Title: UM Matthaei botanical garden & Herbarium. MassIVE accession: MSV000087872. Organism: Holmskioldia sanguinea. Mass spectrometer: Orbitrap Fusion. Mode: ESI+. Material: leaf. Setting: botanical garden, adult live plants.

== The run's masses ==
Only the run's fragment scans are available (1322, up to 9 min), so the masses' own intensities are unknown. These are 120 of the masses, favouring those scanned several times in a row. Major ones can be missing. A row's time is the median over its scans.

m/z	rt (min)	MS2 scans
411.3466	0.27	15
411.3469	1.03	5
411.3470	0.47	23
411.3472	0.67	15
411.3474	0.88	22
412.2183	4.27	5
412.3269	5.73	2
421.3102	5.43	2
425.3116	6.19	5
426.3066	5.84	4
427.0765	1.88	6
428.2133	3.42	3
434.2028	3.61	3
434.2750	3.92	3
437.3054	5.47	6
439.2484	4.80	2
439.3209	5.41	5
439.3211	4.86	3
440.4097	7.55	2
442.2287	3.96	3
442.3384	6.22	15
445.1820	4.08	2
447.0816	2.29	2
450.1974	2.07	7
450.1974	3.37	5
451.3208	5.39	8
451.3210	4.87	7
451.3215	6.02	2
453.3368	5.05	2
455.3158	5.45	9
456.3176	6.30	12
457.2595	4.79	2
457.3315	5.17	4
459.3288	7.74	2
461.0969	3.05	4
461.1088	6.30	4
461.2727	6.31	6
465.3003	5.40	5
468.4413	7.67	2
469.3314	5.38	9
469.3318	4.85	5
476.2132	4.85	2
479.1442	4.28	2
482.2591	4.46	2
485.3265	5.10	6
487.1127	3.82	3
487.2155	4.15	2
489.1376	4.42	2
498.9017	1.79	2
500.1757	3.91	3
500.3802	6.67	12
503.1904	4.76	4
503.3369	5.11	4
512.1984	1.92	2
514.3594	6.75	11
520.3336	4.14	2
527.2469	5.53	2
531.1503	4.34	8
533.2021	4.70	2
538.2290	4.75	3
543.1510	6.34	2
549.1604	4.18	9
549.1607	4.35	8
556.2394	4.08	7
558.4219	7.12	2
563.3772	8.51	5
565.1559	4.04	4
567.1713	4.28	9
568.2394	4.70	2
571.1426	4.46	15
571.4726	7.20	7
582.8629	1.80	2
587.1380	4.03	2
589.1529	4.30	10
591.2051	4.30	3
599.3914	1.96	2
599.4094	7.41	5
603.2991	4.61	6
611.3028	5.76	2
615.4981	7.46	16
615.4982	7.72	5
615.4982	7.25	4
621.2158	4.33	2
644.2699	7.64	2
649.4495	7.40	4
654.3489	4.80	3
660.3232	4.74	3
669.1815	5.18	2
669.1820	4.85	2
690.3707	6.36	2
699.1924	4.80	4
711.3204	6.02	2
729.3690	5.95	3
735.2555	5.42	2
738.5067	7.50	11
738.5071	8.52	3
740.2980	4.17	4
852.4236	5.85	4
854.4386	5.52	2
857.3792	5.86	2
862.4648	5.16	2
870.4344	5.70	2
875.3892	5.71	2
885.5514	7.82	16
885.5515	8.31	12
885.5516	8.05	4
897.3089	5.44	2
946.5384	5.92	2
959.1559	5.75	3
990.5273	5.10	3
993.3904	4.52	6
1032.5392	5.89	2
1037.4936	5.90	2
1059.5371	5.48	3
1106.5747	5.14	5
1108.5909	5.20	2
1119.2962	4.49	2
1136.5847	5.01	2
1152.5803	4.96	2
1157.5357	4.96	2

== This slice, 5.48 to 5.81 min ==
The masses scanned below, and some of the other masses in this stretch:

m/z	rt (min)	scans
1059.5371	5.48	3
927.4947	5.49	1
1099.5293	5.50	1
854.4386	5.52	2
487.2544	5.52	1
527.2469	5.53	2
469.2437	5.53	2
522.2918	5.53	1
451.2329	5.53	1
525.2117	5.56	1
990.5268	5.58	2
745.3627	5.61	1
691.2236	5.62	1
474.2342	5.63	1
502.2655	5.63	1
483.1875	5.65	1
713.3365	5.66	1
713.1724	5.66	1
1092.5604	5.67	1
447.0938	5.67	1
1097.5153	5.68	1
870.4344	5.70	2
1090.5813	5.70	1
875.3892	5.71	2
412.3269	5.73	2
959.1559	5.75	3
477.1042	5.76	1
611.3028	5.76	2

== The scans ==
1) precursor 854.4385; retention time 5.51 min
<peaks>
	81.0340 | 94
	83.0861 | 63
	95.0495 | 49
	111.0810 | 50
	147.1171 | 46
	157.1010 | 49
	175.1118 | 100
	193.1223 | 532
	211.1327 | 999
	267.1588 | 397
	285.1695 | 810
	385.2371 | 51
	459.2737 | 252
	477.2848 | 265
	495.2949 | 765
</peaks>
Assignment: Best ion formula, uncertain: C39H68NO19+.
Peaks:
- 495.2949 C27H43O8+
- 477.2848 C27H41O7+
- 459.2737 C27H39O6+
- 385.2371 C24H33O4+
- 285.1695 C15H25O5+
- 267.1588 C15H23O4+
- 211.1327 C12H19O3+
- 193.1223 C12H17O2+
- 175.1118 C12H15O+
- 157.1010 C12H13+
- 147.1171 C11H15+
- 111.0810 C7H11O+
- 95.0495 C6H7O+
- 83.0861 C6H11+
- 81.0340 C5H5O+

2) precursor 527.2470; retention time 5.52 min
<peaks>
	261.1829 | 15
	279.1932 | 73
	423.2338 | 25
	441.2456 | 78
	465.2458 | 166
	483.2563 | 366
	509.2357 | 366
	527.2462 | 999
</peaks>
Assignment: Ion C24H40NaO11+, likely [M+Na]+ of C24H40O11; structure open.
Peaks:
- 527.2462 C24H40NaO11+ precursor
- 509.2357 C24H38NaO10+ (H2O lost)
- 483.2563 C23H40NaO9+ (CO2 lost)
- 465.2458 C23H38NaO8+ (CH2O3 lost)
- 441.2456 C21H38NaO8+ (C3H2O3 lost)
- 279.1932 C15H28NaO3+
- 261.1829 C15H26NaO2+

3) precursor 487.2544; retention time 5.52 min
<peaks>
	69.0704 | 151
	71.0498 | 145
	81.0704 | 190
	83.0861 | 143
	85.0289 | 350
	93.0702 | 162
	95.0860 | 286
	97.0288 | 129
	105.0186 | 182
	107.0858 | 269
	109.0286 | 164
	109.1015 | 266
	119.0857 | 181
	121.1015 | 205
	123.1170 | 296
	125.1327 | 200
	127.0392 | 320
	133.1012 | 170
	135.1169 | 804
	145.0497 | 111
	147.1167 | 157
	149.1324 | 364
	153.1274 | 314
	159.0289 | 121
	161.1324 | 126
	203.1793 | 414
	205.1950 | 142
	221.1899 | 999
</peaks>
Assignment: The ion is C24H39O10+.
Peaks:
- 221.1899 C15H25O+
- 205.1950 C15H25+
- 203.1793 C15H23+
- 161.1324 C12H17+
- 159.0289 C6H7O5+
- 153.1274 C10H17O+
- 149.1324 C11H17+
- 147.1167 C11H15+
- 145.0497 C6H9O4+
- 135.1169 C10H15+
- 133.1012 C10H13+
- 127.0392 C6H7O3+
- 125.1327 C9H17+
- 123.1170 C9H15+
- 121.1015 C9H13+
- 119.0857 C9H11+
- 109.1015 C8H13+
- 109.0286 C6H5O2+
- 107.0858 C8H11+
- 105.0186 C3H5O4+
- 97.0288 C5H5O2+
- 95.0860 C7H11+
- 93.0702 C7H9+
- 85.0289 C4H5O2+
- 83.0861 C6H11+
- 81.0704 C6H9+
- 71.0498 C4H7O+
- 69.0704 C5H9+

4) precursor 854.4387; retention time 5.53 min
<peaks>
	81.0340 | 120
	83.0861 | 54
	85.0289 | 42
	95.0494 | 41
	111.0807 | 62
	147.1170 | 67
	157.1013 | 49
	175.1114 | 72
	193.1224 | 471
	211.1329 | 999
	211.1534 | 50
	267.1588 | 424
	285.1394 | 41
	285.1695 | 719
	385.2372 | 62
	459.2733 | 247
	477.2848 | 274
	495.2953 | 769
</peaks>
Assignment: Best ion formula, uncertain: C39H68NO19+.
Peaks:
- 495.2953 C27H43O8+
- 477.2848 C27H41O7+
- 385.2372 C24H33O4+
- 285.1695 C15H25O5+
- 267.1588 C15H23O4+
- 211.1329 C12H19O3+
- 193.1224 C12H17O2+
- 175.1114 C12H15O+
- 157.1013 C12H13+
- 147.1170 C11H15+
- 111.0807 C7H11O+
- 95.0494 C6H7O+
- 85.0289 C4H5O2+
- 83.0861 C6H11+
- 81.0340 C5H5O+

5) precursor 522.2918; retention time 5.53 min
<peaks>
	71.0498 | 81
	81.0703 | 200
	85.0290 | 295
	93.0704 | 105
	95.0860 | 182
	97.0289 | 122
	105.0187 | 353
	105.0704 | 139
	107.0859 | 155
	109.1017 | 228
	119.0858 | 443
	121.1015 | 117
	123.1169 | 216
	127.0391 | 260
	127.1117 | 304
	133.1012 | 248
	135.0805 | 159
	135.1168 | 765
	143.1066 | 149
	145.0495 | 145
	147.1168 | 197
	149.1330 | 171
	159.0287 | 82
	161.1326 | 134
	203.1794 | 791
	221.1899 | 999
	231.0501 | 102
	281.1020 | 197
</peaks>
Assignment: Appears at about the same time as scan 2, and the two masses fit one molecule, C24H40O11, as [M+Na]+ there and [M+NH4]+ here. So this ion is probably C24H44NO11+.
Peaks:
- 281.1020 C14H17O6+
- 231.0501 C9H11O7+
- 221.1899 C15H25O+
- 203.1794 C15H23+
- 161.1326 C12H17+
- 159.0287 C6H7O5+
- 149.1330 C11H17+
- 147.1168 C11H15+
- 145.0495 C6H9O4+
- 143.1066 C8H15O2+
- 135.1168 C10H15+
- 135.0805 C9H11O+
- 133.1012 C10H13+
- 127.1117 C8H15O+
- 127.0391 C6H7O3+
- 123.1169 C9H15+
- 121.1015 C9H13+
- 119.0858 C9H11+
- 109.1017 C8H13+
- 107.0859 C8H11+
- 105.0704 C8H9+
- 105.0187 C3H5O4+
- 97.0289 C5H5O2+
- 95.0860 C7H11+
- 93.0704 C7H9+
- 85.0290 C4H5O2+
- 81.0703 C6H9+
- 71.0498 C4H7O+

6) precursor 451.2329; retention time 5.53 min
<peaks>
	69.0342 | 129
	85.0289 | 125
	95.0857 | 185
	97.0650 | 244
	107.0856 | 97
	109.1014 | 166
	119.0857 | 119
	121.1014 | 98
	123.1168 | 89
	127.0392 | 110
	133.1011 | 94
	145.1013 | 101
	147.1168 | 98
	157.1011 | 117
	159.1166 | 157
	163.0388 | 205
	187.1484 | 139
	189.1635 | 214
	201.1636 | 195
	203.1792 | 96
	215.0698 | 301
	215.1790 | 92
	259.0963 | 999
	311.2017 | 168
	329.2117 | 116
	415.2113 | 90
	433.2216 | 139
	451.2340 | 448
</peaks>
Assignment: Best ion formula, uncertain: C24H35O8+. This scan alone may not settle the call.
Peaks:
- 451.2340 C24H35O8+ precursor
- 433.2216 C24H33O7+ (H2O lost)
- 415.2113 C24H31O6+ (2 H2O lost)
- 329.2117 C21H29O3+ (C3H6O5 lost)
- 311.2017 C21H27O2+ (C3H8O6 lost)
- 259.0963 C15H15O4+ (C9H20O4 lost)
- 215.1790 C16H23+
- 215.0698 C13H11O3+
- 203.1792 C15H23+
- 201.1636 C15H21+
- 189.1635 C14H21+
- 187.1484 C14H19+
- 163.0388 C9H7O3+
- 159.1166 C12H15+
- 157.1011 C12H13+
- 147.1168 C11H15+
- 145.1013 C11H13+
- 133.1011 C10H13+
- 127.0392 C6H7O3+
- 123.1168 C9H15+
- 121.1014 C9H13+
- 119.0857 C9H11+
- 109.1014 C8H13+
- 107.0856 C8H11+
- 97.0650 C6H9O+
- 95.0857 C7H11+
- 85.0289 C4H5O2+
- 69.0342 C4H5O+

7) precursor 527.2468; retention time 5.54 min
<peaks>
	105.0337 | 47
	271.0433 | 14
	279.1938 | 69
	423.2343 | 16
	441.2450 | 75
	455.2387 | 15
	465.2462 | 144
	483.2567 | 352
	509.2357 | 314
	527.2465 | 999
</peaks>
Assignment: Ion C24H40NaO11+, likely [M+Na]+ of C24H40O11; structure open.
Peaks:
- 527.2465 C24H40NaO11+ precursor
- 509.2357 C24H38NaO10+ (H2O lost)
- 483.2567 C23H40NaO9+ (CO2 lost)
- 465.2462 C23H38NaO8+ (CH2O3 lost)
- 279.1938 C15H28NaO3+
- 271.0433 C9H12NaO8+
- 105.0337 C7H5O+

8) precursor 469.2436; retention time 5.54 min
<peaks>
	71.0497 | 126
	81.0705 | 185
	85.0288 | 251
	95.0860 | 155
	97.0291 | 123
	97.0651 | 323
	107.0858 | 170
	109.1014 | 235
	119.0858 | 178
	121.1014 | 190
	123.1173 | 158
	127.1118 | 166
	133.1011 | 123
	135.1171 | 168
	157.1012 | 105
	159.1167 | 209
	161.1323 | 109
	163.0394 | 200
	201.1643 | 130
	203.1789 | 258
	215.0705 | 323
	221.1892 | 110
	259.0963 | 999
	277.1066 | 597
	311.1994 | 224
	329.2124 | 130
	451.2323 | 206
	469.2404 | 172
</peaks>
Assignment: Best ion formula, uncertain: C24H37O9+. This scan alone may not settle the call.
Peaks:
- 469.2404 C24H37O9+ precursor
- 451.2323 C24H35O8+ (H2O lost)
- 329.2124 C21H29O3+ (C3H8O6 lost)
- 277.1066 C15H17O5+ (C9H20O4 lost)
- 215.0705 C13H11O3+
- 203.1789 C15H23+
- 201.1643 C15H21+
- 163.0394 C9H7O3+
- 161.1323 C12H17+
- 159.1167 C12H15+
- 157.1012 C12H13+
- 135.1171 C10H15+
- 133.1011 C10H13+
- 127.1118 C8H15O+
- 123.1173 C9H15+
- 121.1014 C9H13+
- 119.0858 C9H11+
- 109.1014 C8H13+
- 107.0858 C8H11+
- 97.0651 C6H9O+
- 97.0291 C5H5O2+
- 95.0860 C7H11+
- 85.0288 C4H5O2+
- 81.0705 C6H9+
- 71.0497 C4H7O+

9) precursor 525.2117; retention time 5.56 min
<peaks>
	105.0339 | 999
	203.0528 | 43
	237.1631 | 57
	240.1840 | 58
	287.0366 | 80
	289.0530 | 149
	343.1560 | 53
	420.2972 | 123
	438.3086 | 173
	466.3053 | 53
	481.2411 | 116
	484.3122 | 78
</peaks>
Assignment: The ion is C29H33O9+. This scan alone may not settle the call.
Peaks:
- 343.1560 C20H23O5+ (C9H10O4 lost)
- 105.0339 C7H5O+

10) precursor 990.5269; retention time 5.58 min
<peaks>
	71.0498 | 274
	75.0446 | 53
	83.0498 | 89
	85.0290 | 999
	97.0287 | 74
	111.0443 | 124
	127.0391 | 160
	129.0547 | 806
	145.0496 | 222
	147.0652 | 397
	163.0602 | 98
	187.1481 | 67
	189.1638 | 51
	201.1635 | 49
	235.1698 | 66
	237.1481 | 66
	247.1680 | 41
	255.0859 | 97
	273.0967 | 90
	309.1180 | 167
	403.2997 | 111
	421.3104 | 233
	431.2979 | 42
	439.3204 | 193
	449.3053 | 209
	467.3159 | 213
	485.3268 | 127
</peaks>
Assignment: Ion C48H80NO20+, likely [M+NH4]+ of C48H76O20; structure open.
Peaks:
- 485.3268 C30H45O5+
- 467.3159 C30H43O4+
- 449.3053 C30H41O3+
- 439.3204 C29H43O3+
- 421.3104 C29H41O2+
- 403.2997 C29H39O+
- 309.1180 C12H21O9+
- 273.0967 C12H17O7+
- 255.0859 C12H15O6+
- 237.1481 C14H21O3+
- 235.1698 C15H23O2+
- 201.1635 C15H21+
- 189.1638 C14H21+
- 187.1481 C14H19+
- 163.0602 C6H11O5+
- 147.0652 C6H11O4+
- 145.0496 C6H9O4+
- 129.0547 C6H9O3+
- 127.0391 C6H7O3+
- 111.0443 C6H7O2+
- 97.0287 C5H5O2+
- 85.0290 C4H5O2+
- 83.0498 C5H7O+
- 75.0446 C3H7O2+
- 71.0498 C4H7O+

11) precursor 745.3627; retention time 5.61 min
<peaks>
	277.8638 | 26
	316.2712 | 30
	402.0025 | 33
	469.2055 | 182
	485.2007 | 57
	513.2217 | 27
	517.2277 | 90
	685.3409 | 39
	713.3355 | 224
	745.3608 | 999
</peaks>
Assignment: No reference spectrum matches. No confident formula. Mass differences fit CH4O to 713.3355, C2H4O2 to 685.3409.

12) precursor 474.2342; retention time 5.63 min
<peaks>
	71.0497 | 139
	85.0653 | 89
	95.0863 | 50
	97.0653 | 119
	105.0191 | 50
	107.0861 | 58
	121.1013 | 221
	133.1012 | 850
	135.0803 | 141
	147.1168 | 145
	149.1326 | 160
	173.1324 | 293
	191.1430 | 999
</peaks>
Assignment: Ion C22H36NO10+, likely [M+NH4]+ of C22H32O10; structure open.
Peaks:
- 191.1430 C13H19O+
- 173.1324 C13H17+
- 149.1326 C11H17+
- 147.1168 C11H15+
- 135.0803 C9H11O+
- 133.1012 C10H13+
- 121.1013 C9H13+
- 107.0861 C8H11+
- 105.0191 C3H5O4+
- 97.0653 C6H9O+
- 95.0863 C7H11+
- 85.0653 C5H9O+
- 71.0497 C4H7O+

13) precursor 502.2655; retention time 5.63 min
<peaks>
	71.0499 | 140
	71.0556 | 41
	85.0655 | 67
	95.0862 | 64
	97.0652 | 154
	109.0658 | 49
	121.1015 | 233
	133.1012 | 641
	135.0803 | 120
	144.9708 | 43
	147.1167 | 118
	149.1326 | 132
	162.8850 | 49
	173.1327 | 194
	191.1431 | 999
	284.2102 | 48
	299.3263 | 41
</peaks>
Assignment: Ion C24H40NO10+, likely [M+NH4]+ of C24H36O10; structure open. Likely class: Fatty Acyls.
Peaks:
- 191.1431 C13H19O+
- 173.1327 C13H17+
- 149.1326 C11H17+
- 147.1167 C11H15+
- 135.0803 C9H11O+
- 133.1012 C10H13+
- 121.1015 C9H13+
- 109.0658 C7H9O+
- 97.0652 C6H9O+
- 95.0862 C7H11+
- 85.0655 C5H9O+
- 71.0499 C4H7O+

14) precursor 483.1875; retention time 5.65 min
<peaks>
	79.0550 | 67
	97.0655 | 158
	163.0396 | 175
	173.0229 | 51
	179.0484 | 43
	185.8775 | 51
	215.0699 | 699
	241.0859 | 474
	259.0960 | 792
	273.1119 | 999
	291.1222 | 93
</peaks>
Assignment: Ion C23H31O11+, likely [M+H]+ of C23H30O11; structure open.
Peaks:
- 273.1119 C16H17O4+
- 259.0960 C15H15O4+
- 241.0859 C15H13O3+
- 215.0699 C13H11O3+
- 163.0396 C9H7O3+
- 97.0655 C6H9O+
- 79.0550 C6H7+

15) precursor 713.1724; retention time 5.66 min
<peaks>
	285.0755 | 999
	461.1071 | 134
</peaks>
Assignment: Best ion formula, uncertain: C34H33O17+.
Peaks:
- 461.1071 C22H21O11+
- 285.0755 C16H13O5+

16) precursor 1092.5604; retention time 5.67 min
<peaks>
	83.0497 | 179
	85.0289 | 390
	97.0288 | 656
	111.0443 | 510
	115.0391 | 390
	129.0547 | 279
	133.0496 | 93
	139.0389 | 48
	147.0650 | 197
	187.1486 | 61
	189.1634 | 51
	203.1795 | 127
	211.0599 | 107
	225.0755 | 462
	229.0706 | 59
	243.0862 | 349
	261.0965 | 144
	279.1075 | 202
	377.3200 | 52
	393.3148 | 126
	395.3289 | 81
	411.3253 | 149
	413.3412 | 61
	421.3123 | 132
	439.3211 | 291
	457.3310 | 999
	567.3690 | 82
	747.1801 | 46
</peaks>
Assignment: Likely 3-Glu-28-Xyl(1-4)Rha(1-2)Ara Medicagenic acid (NMR), CC1OC(OC2C(OC(=O)C34CCC(C)(C)CC3C3=CCC5C6(C)CC(O)C(OC7OC(CO)C(O)C(O)C7O)C(C)(C(=O)O)C6CCC5(C)C3(C)CC4)OCC(O)C2O)C(O)C(O)C1OC1OCC(O)C(O)C1O or a close isomer (C52H82O23, [M+NH4]+).
Ranked candidates for C52H82O23 [M+NH4]+:
- 0.24 3-Glu-28-Xyl(1-4)Rha(1-2)Ara Medicagenic acid (NMR), CC1OC(OC2C(OC(=O)C34CCC(C)(C)CC3C3=CCC5C6(C)CC(O)C(OC7OC(CO)C(O)C(O)C7O)C(C)(C(=O)O)C6CCC5(C)C3(C)CC4)OCC(O)C2O)C(O)C(O)C1OC1OCC(O)C(O)C1O
- 0.76 something else
Peaks:
- 457.3310 C29H45O4+
- 439.3211 C29H43O3+
- 421.3123 C29H41O2+
- 413.3412 C28H45O2+
- 411.3253 C28H43O2+
- 393.3148 C28H41O+
- 377.3200 C28H41+
- 279.1075 C11H19O8+
- 261.0965 C11H17O7+
- 243.0862 C11H15O6+
- 229.0706 C10H13O6+
- 225.0755 C11H13O5+
- 211.0599 C10H11O5+
- 203.1795 C15H23+
- 189.1634 C14H21+
- 187.1486 C14H19+
- 147.0650 C6H11O4+
- 139.0389 C7H7O3+
- 133.0496 C5H9O4+
- 129.0547 C6H9O3+
- 115.0391 C5H7O3+
- 111.0443 C6H7O2+
- 97.0288 C5H5O2+
- 85.0289 C4H5O2+
- 83.0497 C5H7O+

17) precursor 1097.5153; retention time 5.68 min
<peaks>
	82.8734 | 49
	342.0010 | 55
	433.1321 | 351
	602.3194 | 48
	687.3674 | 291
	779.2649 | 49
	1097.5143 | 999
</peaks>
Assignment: Appears at about the same time as scan 16, and the two masses fit one molecule, C52H82O23, as [M+NH4]+ there and [M+Na]+ here. [M+Na]+ of C52H82O23; a weak lead is 3-Glu-28-Xyl(1-4)Rha(1-2)Ara Medicagenic acid (NMR), CC1OC(OC2C(OC(=O)C34CCC(C)(C)CC3C3=CCC5C6(C)CC(O)C(OC7OC(CO)C(O)C(O)C7O)C(C)(C(=O)O)C6CCC5(C)C3(C)CC4)OCC(O)C2O)C(O)C(O)C1OC1OCC(O)C(O)C1O or something close to it.
Peaks:
- 1097.5143 C52H82NaO23+ precursor
- 779.2649 C33H47O21+
- 433.1321 C16H26NaO12+

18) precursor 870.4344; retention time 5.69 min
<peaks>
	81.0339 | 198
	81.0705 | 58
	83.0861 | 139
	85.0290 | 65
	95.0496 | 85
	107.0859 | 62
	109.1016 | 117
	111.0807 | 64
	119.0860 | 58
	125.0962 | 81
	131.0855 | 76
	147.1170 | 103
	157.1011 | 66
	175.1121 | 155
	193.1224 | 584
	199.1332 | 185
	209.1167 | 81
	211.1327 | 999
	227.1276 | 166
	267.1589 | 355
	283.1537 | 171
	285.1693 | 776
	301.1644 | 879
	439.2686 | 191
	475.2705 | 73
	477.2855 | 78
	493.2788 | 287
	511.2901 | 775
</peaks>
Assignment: Best ion formula, uncertain: C39H68NO20+.
Peaks:
- 511.2901 C27H43O9+
- 493.2788 C27H41O8+
- 477.2855 C27H41O7+
- 475.2705 C27H39O7+
- 439.2686 C24H39O7+
- 301.1644 C15H25O6+
- 285.1693 C15H25O5+
- 283.1537 C15H23O5+
- 267.1589 C15H23O4+
- 227.1276 C12H19O4+
- 211.1327 C12H19O3+
- 209.1167 C12H17O3+
- 199.1332 C11H19O3+
- 193.1224 C12H17O2+
- 175.1121 C12H15O+
- 157.1011 C12H13+
- 147.1170 C11H15+
- 131.0855 C10H11+
- 125.0962 C8H13O+
- 119.0860 C9H11+
- 111.0807 C7H11O+
- 109.1016 C8H13+
- 107.0859 C8H11+
- 95.0496 C6H7O+
- 85.0290 C4H5O2+
- 83.0861 C6H11+
- 81.0705 C6H9+
- 81.0339 C5H5O+

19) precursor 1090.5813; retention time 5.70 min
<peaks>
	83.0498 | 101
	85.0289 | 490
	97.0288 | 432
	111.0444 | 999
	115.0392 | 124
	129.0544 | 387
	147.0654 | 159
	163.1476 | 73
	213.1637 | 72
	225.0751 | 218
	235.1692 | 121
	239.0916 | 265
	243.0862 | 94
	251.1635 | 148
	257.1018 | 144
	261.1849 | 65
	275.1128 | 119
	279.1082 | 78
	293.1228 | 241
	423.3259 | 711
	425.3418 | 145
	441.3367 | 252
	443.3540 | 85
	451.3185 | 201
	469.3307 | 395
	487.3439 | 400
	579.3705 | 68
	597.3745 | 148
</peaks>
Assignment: Ion C53H88NO22+, likely [M+NH4]+ of C53H84O22; structure open. Likely class: Prenol lipids.
Peaks:
- 487.3439 C30H47O5+
- 469.3307 C30H45O4+
- 443.3540 C29H47O3+
- 441.3367 C29H45O3+
- 425.3418 C29H45O2+
- 423.3259 C29H43O2+
- 293.1228 C12H21O8+
- 279.1082 C11H19O8+
- 275.1128 C12H19O7+
- 261.1849 C17H25O2+
- 257.1018 C12H17O6+
- 243.0862 C11H15O6+
- 239.0916 C12H15O5+
- 235.1692 C15H23O2+
- 213.1637 C16H21+
- 163.1476 C12H19+
- 147.0654 C6H11O4+
- 129.0544 C6H9O3+
- 115.0392 C5H7O3+
- 111.0444 C6H7O2+
- 97.0288 C5H5O2+
- 85.0289 C4H5O2+
- 83.0498 C5H7O+

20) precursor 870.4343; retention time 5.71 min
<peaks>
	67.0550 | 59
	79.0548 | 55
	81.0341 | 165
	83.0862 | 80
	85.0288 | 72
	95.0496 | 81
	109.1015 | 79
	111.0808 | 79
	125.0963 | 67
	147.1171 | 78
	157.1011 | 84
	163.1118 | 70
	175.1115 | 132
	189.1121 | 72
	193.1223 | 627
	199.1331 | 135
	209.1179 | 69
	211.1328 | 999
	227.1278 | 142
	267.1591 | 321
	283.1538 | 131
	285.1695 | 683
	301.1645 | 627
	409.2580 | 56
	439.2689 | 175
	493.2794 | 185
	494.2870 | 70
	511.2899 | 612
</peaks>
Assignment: Best ion formula, uncertain: C39H68NO20+.
Peaks:
- 511.2899 C27H43O9+
- 493.2794 C27H41O8+
- 439.2689 C24H39O7+
- 409.2580 C23H37O6+
- 301.1645 C15H25O6+
- 285.1695 C15H25O5+
- 283.1538 C15H23O5+
- 267.1591 C15H23O4+
- 227.1278 C12H19O4+
- 211.1328 C12H19O3+
- 209.1179 C12H17O3+
- 199.1331 C11H19O3+
- 193.1223 C12H17O2+
- 189.1121 C9H17O4+
- 175.1115 C12H15O+
- 163.1118 C11H15O+
- 157.1011 C12H13+
- 147.1171 C11H15+
- 125.0963 C8H13O+
- 111.0808 C7H11O+
- 109.1015 C8H13+
- 95.0496 C6H7O+
- 85.0288 C4H5O2+
- 83.0862 C6H11+
- 81.0341 C5H5O+
- 79.0548 C6H7+
- 67.0550 C5H7+

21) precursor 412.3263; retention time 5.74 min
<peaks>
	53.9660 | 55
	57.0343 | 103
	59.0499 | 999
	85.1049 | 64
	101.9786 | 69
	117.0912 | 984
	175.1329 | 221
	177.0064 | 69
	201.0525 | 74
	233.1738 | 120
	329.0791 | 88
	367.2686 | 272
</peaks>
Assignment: Ion C20H46NO7+, likely [M+NH4]+ of C20H42O7; structure open.
Ranked candidates for C20H42O7 [M+NH4]+:
- 0.24 CCOC(C)COC(C)COC(C)COC(C)COC(C)COC(C)CO
- 0.20 CCOCC(C)OCC(C)OCC(C)OCC(C)OCC(C)OCC(C)O
- 0.56 something else
Peaks:
- 367.2686 C18H39O7+ (C2H7N lost)
- 175.1329 C9H19O3+
- 117.0912 C6H13O2+
- 59.0499 C3H7O+
- 57.0343 C3H5O+

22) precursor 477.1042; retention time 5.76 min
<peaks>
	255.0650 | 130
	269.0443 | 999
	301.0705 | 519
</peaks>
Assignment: Best ion formula, uncertain: C22H21O12+.
Peaks:
- 301.0705 C16H13O6+ (C6H8O6 lost)
- 269.0443 C15H9O5+
- 255.0650 C15H11O4+

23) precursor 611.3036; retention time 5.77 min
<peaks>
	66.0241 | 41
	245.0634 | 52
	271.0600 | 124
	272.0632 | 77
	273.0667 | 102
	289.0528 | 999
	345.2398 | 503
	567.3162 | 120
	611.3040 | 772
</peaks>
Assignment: Ion C29H48NaO12+, likely [M+Na]+ of C29H48O12; structure open.
Peaks:
- 611.3040 C29H48NaO12+ precursor
- 567.3162 C28H48NaO10+ (CO2 lost)
- 345.2398 C20H34NaO3+
- 289.0528 C9H14NaO9+
- 271.0600 C15H11O5+
- 245.0634 C8H14NaO7+

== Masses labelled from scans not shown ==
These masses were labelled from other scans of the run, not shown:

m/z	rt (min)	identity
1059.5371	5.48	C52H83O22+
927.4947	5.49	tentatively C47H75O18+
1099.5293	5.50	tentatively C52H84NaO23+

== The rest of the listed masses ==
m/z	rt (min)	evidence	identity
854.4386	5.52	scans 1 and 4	tentatively C39H68NO19+
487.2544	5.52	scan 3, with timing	probably [M+H-H2O]+ of the molecule that gives 522.2918 (C24H40O11)
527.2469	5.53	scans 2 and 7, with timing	probably [M+Na]+ of the molecule that gives 522.2918 (C24H40O11)
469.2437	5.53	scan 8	tentatively C24H37O9+
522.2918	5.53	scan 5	probably C24H40O11 [M+NH4]+
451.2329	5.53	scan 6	tentatively C24H35O8+
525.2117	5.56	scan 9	probably C29H33O9+
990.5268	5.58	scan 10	probably C48H76O20 [M+NH4]+
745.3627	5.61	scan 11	unknown
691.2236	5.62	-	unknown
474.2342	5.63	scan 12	probably C22H32O10 [M+NH4]+
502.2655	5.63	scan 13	probably C24H36O10 [M+NH4]+
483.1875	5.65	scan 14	probably C23H30O11 [M+H]+
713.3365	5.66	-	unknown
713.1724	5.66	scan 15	tentatively C34H33O17+
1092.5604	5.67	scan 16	likely 3-Glu-28-Xyl(1-4)Rha(1-2)Ara Medicagenic acid (NMR) or an isomer, C52H82O23 [M+NH4]+
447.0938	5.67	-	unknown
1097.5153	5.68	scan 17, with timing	probably [M+Na]+ of the molecule that gives 1092.5604 (C52H82O23)
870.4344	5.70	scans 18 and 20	tentatively C39H68NO20+
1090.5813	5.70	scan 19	probably C53H84O22 [M+NH4]+
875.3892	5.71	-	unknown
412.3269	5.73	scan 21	probably C20H42O7 [M+NH4]+
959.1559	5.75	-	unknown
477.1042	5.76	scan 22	tentatively C22H21O12+
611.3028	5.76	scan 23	probably C29H48O12 [M+Na]+

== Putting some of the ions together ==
- At 5.53 min, 3 masses probably come from one molecule, C24H40O11: 522.2918 [M+NH4]+, 527.2469 [M+Na]+ and 487.2544 [M+H-H2O]+.
- At 5.67 min, 2 masses probably come from one molecule, likely 3-Glu-28-Xyl(1-4)Rha(1-2)Ara Medicagenic acid (NMR) or an isomer (C52H82O23): 1092.5604 [M+NH4]+ and 1097.5153 [M+Na]+.